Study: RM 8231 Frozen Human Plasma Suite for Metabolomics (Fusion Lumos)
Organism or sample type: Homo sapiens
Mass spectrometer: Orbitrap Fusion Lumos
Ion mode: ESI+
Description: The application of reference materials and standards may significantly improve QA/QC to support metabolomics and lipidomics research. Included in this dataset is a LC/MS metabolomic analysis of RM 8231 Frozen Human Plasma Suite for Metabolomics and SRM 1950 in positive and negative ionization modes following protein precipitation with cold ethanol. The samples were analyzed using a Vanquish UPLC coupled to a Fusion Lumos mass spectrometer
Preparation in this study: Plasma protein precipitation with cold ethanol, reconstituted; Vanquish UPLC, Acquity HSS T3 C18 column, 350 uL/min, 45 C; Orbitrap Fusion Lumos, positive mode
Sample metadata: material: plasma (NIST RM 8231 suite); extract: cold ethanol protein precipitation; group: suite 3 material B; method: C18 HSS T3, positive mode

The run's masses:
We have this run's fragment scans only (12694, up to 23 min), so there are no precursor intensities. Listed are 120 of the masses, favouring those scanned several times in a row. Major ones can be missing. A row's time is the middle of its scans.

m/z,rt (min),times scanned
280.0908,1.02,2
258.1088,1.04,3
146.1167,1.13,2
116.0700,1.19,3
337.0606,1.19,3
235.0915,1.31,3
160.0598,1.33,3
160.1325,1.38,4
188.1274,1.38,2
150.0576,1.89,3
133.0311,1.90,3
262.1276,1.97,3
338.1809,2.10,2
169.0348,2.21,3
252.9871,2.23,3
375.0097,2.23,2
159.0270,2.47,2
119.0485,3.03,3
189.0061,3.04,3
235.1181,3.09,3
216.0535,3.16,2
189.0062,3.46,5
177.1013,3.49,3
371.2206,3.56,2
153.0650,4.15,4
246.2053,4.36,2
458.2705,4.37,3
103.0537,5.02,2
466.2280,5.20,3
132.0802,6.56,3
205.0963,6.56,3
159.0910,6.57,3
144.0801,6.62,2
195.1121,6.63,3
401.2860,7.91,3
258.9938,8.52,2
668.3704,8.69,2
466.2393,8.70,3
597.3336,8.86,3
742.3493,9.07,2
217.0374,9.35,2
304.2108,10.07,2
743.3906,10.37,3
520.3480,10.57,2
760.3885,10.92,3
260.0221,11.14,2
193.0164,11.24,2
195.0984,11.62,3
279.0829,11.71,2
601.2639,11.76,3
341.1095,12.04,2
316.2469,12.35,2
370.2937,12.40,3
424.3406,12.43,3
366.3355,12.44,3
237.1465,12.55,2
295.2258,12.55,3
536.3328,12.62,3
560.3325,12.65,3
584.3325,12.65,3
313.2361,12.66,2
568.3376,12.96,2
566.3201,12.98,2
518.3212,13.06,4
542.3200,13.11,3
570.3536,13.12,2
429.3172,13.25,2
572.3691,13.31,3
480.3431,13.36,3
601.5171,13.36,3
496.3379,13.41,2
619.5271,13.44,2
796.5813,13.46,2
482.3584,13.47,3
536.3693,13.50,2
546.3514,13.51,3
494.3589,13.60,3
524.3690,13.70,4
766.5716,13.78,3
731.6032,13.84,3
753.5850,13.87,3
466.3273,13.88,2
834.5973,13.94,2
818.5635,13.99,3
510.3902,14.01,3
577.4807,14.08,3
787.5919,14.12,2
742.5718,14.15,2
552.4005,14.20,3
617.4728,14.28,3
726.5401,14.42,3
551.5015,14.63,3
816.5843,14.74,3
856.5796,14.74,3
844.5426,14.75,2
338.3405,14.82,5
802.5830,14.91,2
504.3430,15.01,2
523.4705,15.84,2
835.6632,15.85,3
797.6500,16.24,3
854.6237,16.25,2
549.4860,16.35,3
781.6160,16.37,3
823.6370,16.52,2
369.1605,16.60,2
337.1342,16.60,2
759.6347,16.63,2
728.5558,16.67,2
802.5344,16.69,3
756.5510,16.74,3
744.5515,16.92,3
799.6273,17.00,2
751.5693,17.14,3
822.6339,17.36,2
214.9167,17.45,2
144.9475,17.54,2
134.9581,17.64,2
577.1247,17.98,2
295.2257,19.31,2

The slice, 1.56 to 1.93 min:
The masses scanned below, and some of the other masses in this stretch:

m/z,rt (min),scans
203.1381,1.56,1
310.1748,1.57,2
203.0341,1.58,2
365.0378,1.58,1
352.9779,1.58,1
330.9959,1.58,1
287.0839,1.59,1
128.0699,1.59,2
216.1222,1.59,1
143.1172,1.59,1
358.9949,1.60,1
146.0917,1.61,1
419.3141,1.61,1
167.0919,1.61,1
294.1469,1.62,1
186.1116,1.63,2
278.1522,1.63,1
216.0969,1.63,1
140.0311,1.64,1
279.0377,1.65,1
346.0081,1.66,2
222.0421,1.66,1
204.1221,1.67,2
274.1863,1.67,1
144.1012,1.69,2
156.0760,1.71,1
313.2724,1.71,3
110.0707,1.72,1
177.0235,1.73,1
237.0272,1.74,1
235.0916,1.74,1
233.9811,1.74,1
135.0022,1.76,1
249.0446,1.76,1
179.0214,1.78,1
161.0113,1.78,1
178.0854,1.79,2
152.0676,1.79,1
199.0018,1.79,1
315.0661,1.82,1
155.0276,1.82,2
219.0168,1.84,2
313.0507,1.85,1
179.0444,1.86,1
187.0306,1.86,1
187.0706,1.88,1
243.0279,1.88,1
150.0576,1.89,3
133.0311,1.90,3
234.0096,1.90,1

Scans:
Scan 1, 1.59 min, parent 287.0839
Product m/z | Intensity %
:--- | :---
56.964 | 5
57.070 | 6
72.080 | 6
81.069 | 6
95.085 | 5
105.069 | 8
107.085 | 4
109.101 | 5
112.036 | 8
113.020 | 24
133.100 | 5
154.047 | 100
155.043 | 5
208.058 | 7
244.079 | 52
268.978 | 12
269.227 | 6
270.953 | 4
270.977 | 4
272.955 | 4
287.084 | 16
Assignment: Ion C9H16N2NaO7+, likely [M+Na]+ of C9H16N2O7; structure open. (p = 0.70).
Peaks: m/z 57.070 C4H9+; m/z 72.080 C4H10N+; m/z 81.069 C6H9+; m/z 95.085 C7H11+; m/z 105.069 C8H9+; m/z 107.085 C8H11+; m/z 109.101 C8H13+; m/z 112.036 C3H7NNaO2+; m/z 113.020 C3H6NaO3+; m/z 154.047 C5H9NNaO3+; m/z 208.058 C8H11NNaO4+ loss of CH5NO3; m/z 287.084 precursor

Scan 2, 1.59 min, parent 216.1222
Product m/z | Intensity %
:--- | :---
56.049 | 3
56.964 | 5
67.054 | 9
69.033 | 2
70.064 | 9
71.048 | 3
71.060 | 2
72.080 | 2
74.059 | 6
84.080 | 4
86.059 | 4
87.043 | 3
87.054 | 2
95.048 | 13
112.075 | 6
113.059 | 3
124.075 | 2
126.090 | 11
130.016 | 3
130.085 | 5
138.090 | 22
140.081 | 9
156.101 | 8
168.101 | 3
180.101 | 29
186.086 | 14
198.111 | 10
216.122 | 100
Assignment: Ion C10H18NO4+, likely [M+H]+ of C10H17NO4; structure open. (p = 0.75).
Peaks: m/z 56.049 C3H6N+; m/z 67.054 C5H7+; m/z 69.033 C4H5O+; m/z 70.064 C4H8N+; m/z 71.048 C4H7O+; m/z 72.080 C4H10N+; m/z 74.059 C3H8NO+; m/z 84.080 C5H10N+; m/z 86.059 C4H8NO+; m/z 87.043 C4H7O2+; m/z 95.048 C6H7O+; m/z 112.075 C6H10NO+; m/z 113.059 C6H9O2+; m/z 124.075 C7H10NO+ loss of C3H8O3; m/z 126.090 C7H12NO+ loss of C3H6O3; m/z 130.085 C6H12NO2+ loss of C4H6O2; m/z 138.090 C8H12NO+ loss of C2H6O3; m/z 156.101 C8H14NO2+ loss of C2H4O2; m/z 168.101 C9H14NO2+ loss of CH4O2; m/z 180.101 C10H14NO2+ loss of 2 H2O; m/z 198.111 C10H16NO3+ loss of H2O; m/z 216.122 precursor

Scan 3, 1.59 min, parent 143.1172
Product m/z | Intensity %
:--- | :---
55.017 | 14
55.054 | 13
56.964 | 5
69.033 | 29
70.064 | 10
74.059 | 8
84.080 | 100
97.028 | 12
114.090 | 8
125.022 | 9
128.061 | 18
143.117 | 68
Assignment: Ion C7H15N2O+, likely [M+H]+ of C7H14N2O; structure open. (p = 0.71).
Peaks: m/z 55.017 C3H3O+ loss of C4H12N2; m/z 55.054 C4H7+ loss of C3H8N2O; m/z 69.033 C4H5O+ loss of C3H10N2; m/z 70.064 C4H8N+ loss of C3H7NO; m/z 74.059 C3H8NO+ loss of C4H7N; m/z 84.080 C5H10N+ loss of C2H5NO; m/z 114.090 C6H12NO+ loss of CH3N; m/z 143.117 precursor

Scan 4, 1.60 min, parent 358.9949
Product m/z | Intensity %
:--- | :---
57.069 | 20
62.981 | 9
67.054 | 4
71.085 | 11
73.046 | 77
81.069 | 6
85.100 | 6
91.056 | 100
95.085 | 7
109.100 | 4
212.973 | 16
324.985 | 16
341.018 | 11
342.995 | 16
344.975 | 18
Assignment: Low-mass fragments fit 95.085 C7H11+, 85.100 C6H13+, 81.069 C6H9+, 71.085 C5H11+, 57.069 C4H9+.

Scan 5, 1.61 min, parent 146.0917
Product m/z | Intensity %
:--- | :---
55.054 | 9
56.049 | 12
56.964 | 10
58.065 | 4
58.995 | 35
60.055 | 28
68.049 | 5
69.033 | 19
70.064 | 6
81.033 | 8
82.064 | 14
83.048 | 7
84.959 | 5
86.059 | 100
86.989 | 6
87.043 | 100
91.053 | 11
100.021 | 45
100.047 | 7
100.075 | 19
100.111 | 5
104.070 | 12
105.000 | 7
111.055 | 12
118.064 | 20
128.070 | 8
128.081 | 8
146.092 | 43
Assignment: Ion C5H12N3O2+, likely [M+H]+ of C5H11N3O2; structure open. (p = 0.98).
Possible structures for C5H11N3O2 [M+H]+ (probability): 4-guanidinobutanoic acid, NC(N)=NCCCC(=O)O (0.46); 4-(hydrazinylmethylideneamino)butanoic acid, NN=CNCCCC(=O)O (0.07); none of these (0.47)
Peaks: m/z 55.054 C4H7+ loss of CH5N3O2; m/z 56.049 C3H6N+ loss of C2H6N2O2; m/z 58.065 C3H8N+ loss of C2H4N2O2; m/z 68.049 C4H6N+ loss of CH6N2O2; m/z 69.033 C4H5O+ loss of CH7N3O; m/z 70.064 C4H8N+ loss of CH4N2O2; m/z 86.059 C4H8NO+ loss of CH4N2O; m/z 87.043 C4H7O2+ loss of CH5N3; m/z 104.070 C4H10NO2+ loss of CH2N2; m/z 111.055 C5H7N2O+ loss of H2O + NH3; m/z 128.081 C5H10N3O+ loss of H2O; m/z 146.092 precursor

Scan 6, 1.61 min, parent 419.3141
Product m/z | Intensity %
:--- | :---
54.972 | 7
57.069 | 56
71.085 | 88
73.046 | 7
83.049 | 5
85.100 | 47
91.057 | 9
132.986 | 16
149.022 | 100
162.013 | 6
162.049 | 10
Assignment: Candidate ion formulas, none certain: C26H43O4+ 0.75. Top candidate: [M+H]+ of C26H42O4. Assuming C26H43O4+: peaks explained: 149.022 C8H5O3+, 85.100 C6H13+, 83.049 C5H7O+, 71.085 C5H11+, 57.069 C4H9+.

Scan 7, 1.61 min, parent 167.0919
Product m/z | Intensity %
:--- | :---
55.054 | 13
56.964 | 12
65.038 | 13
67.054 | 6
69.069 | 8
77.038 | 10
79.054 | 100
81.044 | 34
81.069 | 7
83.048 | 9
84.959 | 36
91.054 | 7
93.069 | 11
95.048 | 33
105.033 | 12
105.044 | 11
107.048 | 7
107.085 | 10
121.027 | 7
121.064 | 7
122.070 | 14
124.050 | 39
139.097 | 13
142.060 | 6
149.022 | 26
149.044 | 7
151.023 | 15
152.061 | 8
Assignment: Ion C7H11N4O+, likely [M+H]+ of C7H10N4O; structure open. This scan alone may not settle the call. (p = 0.74).
Possible structures for C7H10N4O [M+H]+ (probability): 4-amino-5-formamidomethyl-2-methylpyrimidine, Cc1ncc(CNC=O)c(N)n1 (0.23); Cc1cnc(CNC=O)nc1N (in silico) (0.04); 3-methyl-7,8-dihydro-4H-imidazo[4,5-d][1,3]diazepin-8-ol, Cn1cnc2c1NC=NCC2O (0.04); none of these (0.69)
Peaks: m/z 55.054 C4H7+; m/z 65.038 C5H5+; m/z 67.054 C5H7+; m/z 69.069 C5H9+ loss of C2H2N4O; m/z 81.044 C4H5N2+ loss of C3H6N2O; m/z 105.044 C6H5N2+ loss of CH6N2O; m/z 122.070 C6H8N3+ loss of CH3NO; m/z 124.050 C5H6N3O+ loss of C2H5N; m/z 139.097 C6H11N4+ loss of CO

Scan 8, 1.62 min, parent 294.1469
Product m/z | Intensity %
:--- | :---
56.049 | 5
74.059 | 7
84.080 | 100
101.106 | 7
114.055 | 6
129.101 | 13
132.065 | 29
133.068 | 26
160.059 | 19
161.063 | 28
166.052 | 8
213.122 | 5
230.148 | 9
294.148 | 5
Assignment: Ion C11H24N3O4S+, likely [M+H]+ of C11H23N3O4S; structure open. (p = 0.99). Likely class: Carboxylic acids and derivatives.
Possible structures for C11H23N3O4S [M+H]+ (probability): 2-(2,6-diaminohexanoylamino)-4-methylsulfinylbutanoic acid, CS(=O)CCC(NC(=O)C(N)CCCCN)C(=O)O (0.49); none of these (0.51)
Peaks: m/z 56.049 C3H6N+; m/z 74.059 C3H8NO+; m/z 84.080 C5H10N+; m/z 101.106 C5H13N2+; m/z 114.055 C5H8NO2+; m/z 129.101 C6H13N2O+; m/z 132.065 C5H10NO3+; m/z 133.068 C6H13OS+; m/z 160.059 C6H10NO4+; m/z 161.063 C7H13O2S+; m/z 166.052 C5H12NO3S+; m/z 213.122 C10H17N2O3+; m/z 230.148 C10H20N3O3+ loss of CH4OS; m/z 294.148 precursor

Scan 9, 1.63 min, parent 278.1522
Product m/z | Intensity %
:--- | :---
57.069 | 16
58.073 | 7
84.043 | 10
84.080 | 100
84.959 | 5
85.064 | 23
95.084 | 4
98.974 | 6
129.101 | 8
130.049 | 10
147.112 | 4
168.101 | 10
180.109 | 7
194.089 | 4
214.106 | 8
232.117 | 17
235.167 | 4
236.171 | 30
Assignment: Tentatively Lys-Met, CSCCC(NC(=O)C(N)CCCCN)C(=O)O or a related isomer (C11H23N3O3S, [M+H]+). (p = 0.53). Likely class: Carboxylic acids and derivatives.
Peaks: m/z 57.069 C4H9+; m/z 84.043 C4H6NO+; m/z 84.080 C5H10N+; m/z 85.064 C5H9O+; m/z 95.084 C7H11+; m/z 129.101 C6H13N2O+; m/z 130.049 C5H8NO3+; m/z 147.112 C6H15N2O2+; m/z 168.101 C9H14NO2+

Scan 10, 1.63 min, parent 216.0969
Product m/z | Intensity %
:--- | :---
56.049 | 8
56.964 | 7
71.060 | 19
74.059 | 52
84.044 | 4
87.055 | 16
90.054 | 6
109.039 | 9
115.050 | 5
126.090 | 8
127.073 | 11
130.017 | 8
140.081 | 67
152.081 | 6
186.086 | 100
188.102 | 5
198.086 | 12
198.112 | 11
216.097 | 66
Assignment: Ion formula C8H14N3O4+; adduct and structure open. (p = 0.98). Likely class: Carboxylic acids and derivatives.
Peaks: m/z 56.049 C3H6N+; m/z 71.060 C3H7N2+; m/z 74.059 C3H8NO+; m/z 84.044 C4H6NO+; m/z 87.055 C3H7N2O+; m/z 90.054 C3H8NO2+; m/z 109.039 C5H5N2O+; m/z 115.050 C4H7N2O2+; m/z 126.090 C7H12NO+ loss of CH2N2O3; m/z 140.081 C6H10N3O+ loss of C2H4O3; m/z 152.081 C7H10N3O+ loss of CH2O2 + H2O; m/z 186.086 C7H12N3O3+ loss of CH2O; m/z 188.102 C7H14N3O3+ loss of CO; m/z 198.086 C8H12N3O3+ loss of H2O; m/z 216.097 precursor

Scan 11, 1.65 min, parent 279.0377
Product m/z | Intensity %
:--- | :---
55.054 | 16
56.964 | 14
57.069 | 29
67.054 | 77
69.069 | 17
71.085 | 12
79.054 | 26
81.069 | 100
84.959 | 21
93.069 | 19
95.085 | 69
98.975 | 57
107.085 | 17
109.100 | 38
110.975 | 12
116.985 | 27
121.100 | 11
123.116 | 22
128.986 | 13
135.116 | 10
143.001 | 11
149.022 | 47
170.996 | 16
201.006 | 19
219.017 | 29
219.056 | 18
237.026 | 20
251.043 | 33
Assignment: Mass differences fit CO to 251.043, C2H4O2 to 219.017, C6H10O5 to 116.985, C6H12O6 to 98.975. Low-mass fragments fit 71.085 C5H11+, 69.069 C5H9+, 67.054 C5H7+, 57.069 C4H9+, 55.054 C4H7+.

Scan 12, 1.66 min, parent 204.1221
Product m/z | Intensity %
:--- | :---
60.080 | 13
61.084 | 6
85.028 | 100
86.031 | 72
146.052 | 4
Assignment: Ion formula C9H18NO4+; adduct and structure open. (p = 1.00). Likely class: Fatty Acyls.
Peaks: m/z 60.080 C3H10N+; m/z 85.028 C4H5O2+

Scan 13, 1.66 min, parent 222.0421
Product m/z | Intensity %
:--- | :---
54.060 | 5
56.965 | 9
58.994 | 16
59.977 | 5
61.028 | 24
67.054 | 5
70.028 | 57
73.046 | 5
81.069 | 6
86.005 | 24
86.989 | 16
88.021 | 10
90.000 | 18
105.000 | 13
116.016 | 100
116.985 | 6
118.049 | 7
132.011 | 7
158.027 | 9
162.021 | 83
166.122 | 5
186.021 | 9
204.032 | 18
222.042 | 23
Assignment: Ion formula C7H12NO5S+; adduct and structure open. (p = 0.99). Likely class: Carboxylic acids and derivatives.
Peaks: m/z 58.994 C2H3S+; m/z 61.028 C2H5O2+; m/z 67.054 C5H7+; m/z 70.028 C3H4NO+; m/z 81.069 C6H9+; m/z 86.005 C3H4NS+; m/z 86.989 C3H3OS+; m/z 88.021 C3H6NS+; m/z 90.000 C2H4NOS+; m/z 105.000 C3H5O2S+; m/z 116.016 C4H6NOS+; m/z 118.049 C4H8NO3+; m/z 162.021 C5H8NO3S+ loss of C2H4O2; m/z 186.021 C7H8NO3S+ loss of 2 H2O; m/z 204.032 C7H10NO4S+ loss of H2O; m/z 222.042 precursor

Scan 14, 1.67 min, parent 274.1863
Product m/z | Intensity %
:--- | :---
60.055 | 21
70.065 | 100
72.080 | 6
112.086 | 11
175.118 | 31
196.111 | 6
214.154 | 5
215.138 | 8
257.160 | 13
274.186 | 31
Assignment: Ion C11H24N5O3+, likely [M+H]+ of C11H23N5O3; structure open. (p = 0.99). Likely class: Carboxylic acids and derivatives.
Possible structures for C11H23N5O3 [M+H]+ (probability): Arg-Val, CC(C)C(NC(=O)C(N)CCCNC(=N)N)C(=O)O (0.20); none of these (0.80)
Peaks: m/z 70.065 C4H8N+; m/z 72.080 C4H10N+; m/z 112.086 C5H10N3+; m/z 175.118 C6H15N4O2+ loss of C5H9NO; m/z 214.154 C10H20N3O2+ loss of CH4N2O; m/z 215.138 C10H19N2O3+ loss of CH5N3; m/z 274.186 precursor

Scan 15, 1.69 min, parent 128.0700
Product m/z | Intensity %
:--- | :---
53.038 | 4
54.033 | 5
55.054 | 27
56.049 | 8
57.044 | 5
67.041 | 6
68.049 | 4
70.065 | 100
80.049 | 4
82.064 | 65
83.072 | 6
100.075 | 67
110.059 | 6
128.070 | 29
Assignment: Ion formula C6H10NO2+; adduct and structure open. (p = 0.99).
Peaks: m/z 53.038 C4H5+ loss of C2H5NO2; m/z 54.033 C3H4N+ loss of C3H6O2; m/z 55.054 C4H7+ loss of C2H3NO2; m/z 56.049 C3H6N+ loss of C3H4O2; m/z 68.049 C4H6N+ loss of C2H4O2; m/z 70.065 C4H8N+ loss of C2H2O2; m/z 80.049 C5H6N+ loss of CH4O2; m/z 82.064 C5H8N+ loss of CH2O2; m/z 100.075 C5H10NO+ loss of CO; m/z 110.059 C6H8NO+ loss of H2O; m/z 128.070 precursor

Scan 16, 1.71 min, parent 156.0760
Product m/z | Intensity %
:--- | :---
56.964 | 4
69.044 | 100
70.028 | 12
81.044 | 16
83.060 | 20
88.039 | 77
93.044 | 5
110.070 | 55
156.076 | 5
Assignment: Neutral formula C6H9N3O2 ([M+H]+); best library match 3-(1-Pyrazolyl)-alanine, SMILES NC(Cn1cccn1)C(=O)O. Class: Organic acids and derivatives / Carboxylic acids and derivatives.
Peaks: m/z 69.044 C3H5N2+ loss of C3H5NO2; m/z 70.028 C3H4NO+ loss of C3H6N2O; m/z 81.044 C4H5N2+ loss of C2H5NO2; m/z 83.060 C4H7N2+ loss of C2H3NO2; m/z 88.039 C3H6NO2+ loss of C3H4N2; m/z 110.070 C5H8N3+ loss of CH2O2; m/z 156.076 precursor

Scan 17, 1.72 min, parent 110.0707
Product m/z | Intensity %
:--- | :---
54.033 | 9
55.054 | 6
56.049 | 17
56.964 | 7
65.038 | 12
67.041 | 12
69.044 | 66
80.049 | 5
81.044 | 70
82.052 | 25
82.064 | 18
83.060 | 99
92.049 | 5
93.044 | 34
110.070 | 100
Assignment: Ion formula C5H8N3+; adduct and structure open. Possibly formed in the source. (p = 1.00).
Peaks: m/z 54.033 C3H4N+ loss of C2H4N2; m/z 55.054 C4H7+ loss of CHN3; m/z 56.049 C3H6N+ loss of C2H2N2; m/z 69.044 C3H5N2+ loss of C2H3N; m/z 81.044 C4H5N2+ loss of CH3N; m/z 83.060 C4H7N2+ loss of HCN; m/z 93.044 C5H5N2+ loss of NH3; m/z 110.070 precursor

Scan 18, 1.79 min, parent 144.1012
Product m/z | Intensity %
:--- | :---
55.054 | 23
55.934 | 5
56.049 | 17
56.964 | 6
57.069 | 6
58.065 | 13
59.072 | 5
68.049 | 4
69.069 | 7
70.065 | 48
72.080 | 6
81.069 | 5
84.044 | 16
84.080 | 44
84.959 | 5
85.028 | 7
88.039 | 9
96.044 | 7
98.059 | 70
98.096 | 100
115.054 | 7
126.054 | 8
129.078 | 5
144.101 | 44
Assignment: Ion formula C7H14NO2+; adduct and structure open. (p = 0.99).
Peaks: m/z 55.054 C4H7+ loss of C3H7NO2; m/z 56.049 C3H6N+ loss of C4H8O2; m/z 57.069 C4H9+ loss of C3H5NO2; m/z 58.065 C3H8N+ loss of C4H6O2; m/z 68.049 C4H6N+ loss of C3H8O2; m/z 69.069 C5H9+ loss of C2H5NO2; m/z 70.065 C4H8N+ loss of C3H6O2; m/z 72.080 C4H10N+ loss of C3H4O2; m/z 81.069 C6H9+ loss of CH5NO2; m/z 84.044 C4H6NO+ loss of C3H8O; m/z 84.080 C5H10N+ loss of C2H4O2; m/z 85.028 C4H5O2+ loss of C3H9N; m/z 88.039 C3H6NO2+ loss of C4H8; m/z 96.044 C5H6NO+; m/z 98.059 C5H8NO+ loss of C2H6O; m/z 98.096 C6H12N+ loss of CH2O2; m/z 144.101 precursor

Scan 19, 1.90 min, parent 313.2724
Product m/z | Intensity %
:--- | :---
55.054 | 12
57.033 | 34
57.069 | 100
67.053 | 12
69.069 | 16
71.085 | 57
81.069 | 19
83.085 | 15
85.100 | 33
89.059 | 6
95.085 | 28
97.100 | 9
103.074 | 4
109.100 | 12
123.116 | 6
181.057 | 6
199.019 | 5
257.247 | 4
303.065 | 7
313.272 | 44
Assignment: Lipid MG 16:0 (C19H38O4, [M+H-H2O]+); chains and positions are not fixed. (p = 0.91).
Peaks: m/z 55.054 C4H7+; m/z 57.033 C3H5O+; m/z 57.069 C4H9+; m/z 67.053 C5H7+; m/z 69.069 C5H9+; m/z 71.085 C5H11+; m/z 81.069 C6H9+; m/z 83.085 C6H11+; m/z 85.100 C6H13+; m/z 95.085 C7H11+; m/z 97.100 C7H13+; m/z 103.074 C5H11O2+; m/z 109.100 C8H13+; m/z 123.116 C9H15+; m/z 257.247 C16H33O2+ loss of C3H4O; m/z 313.272 precursor

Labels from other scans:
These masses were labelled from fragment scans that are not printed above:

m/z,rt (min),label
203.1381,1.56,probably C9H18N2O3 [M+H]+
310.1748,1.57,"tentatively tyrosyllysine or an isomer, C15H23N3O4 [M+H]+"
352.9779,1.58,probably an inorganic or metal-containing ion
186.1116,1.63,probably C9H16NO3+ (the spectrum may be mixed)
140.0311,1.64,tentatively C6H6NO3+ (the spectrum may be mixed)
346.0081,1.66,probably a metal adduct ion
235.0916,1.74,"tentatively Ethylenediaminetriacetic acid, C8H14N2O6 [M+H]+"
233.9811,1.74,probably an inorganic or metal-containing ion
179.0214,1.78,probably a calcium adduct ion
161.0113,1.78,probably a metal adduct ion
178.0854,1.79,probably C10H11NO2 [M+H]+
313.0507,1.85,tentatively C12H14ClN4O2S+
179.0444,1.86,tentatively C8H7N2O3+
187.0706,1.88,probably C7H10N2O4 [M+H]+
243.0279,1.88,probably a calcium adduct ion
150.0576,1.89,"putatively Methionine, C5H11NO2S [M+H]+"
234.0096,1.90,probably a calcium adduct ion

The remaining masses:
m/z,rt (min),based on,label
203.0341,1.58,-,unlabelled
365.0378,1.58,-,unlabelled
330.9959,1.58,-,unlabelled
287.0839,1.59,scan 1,probably C9H16N2O7 [M+Na]+
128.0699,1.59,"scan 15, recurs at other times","C6H10NO2+ (perhaps background, or a peak's tail)"
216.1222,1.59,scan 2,probably C10H17NO4 [M+H]+
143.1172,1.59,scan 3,probably C7H14N2O [M+H]+
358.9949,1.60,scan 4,unlabelled
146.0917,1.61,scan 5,probably C5H11N3O2 [M+H]+
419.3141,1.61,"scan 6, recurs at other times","unlabelled (perhaps background, or a peak's tail)"
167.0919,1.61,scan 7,probably C7H10N4O [M+H]+
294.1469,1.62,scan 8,probably C11H23N3O4S [M+H]+
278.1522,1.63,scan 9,"tentatively Lys-Met or an isomer, C11H23N3O3S [M+H]+"
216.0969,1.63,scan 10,C8H14N3O4+
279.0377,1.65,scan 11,unlabelled
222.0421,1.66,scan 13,C7H12NO5S+
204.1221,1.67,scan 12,C9H18NO4+
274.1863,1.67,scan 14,probably C11H23N5O3 [M+H]+
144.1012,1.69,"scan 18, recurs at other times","C7H14NO2+ (perhaps background, or a peak's tail)"
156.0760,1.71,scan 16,"putatively 3-(1-Pyrazolyl)-alanine, C6H9N3O2 [M+H]+"
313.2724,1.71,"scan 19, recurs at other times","MG 16:0, C19H38O4 [M+H-H2O]+ (perhaps background, or a peak's tail)"
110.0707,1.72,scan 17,C5H8N3+
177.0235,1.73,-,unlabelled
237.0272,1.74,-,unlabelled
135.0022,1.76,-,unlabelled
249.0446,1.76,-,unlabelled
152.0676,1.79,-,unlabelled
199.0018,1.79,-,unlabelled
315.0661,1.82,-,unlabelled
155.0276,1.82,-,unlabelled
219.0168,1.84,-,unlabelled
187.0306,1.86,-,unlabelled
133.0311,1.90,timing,probably [M+H-NH3]+ of the molecule that gives 150.0576 (putatively Methionine)

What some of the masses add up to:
- At 1.89 min, 2 masses probably come from one molecule, putatively Methionine (C5H11NO2S): 150.0576 [M+H]+ and 133.0311 [M+H-NH3]+.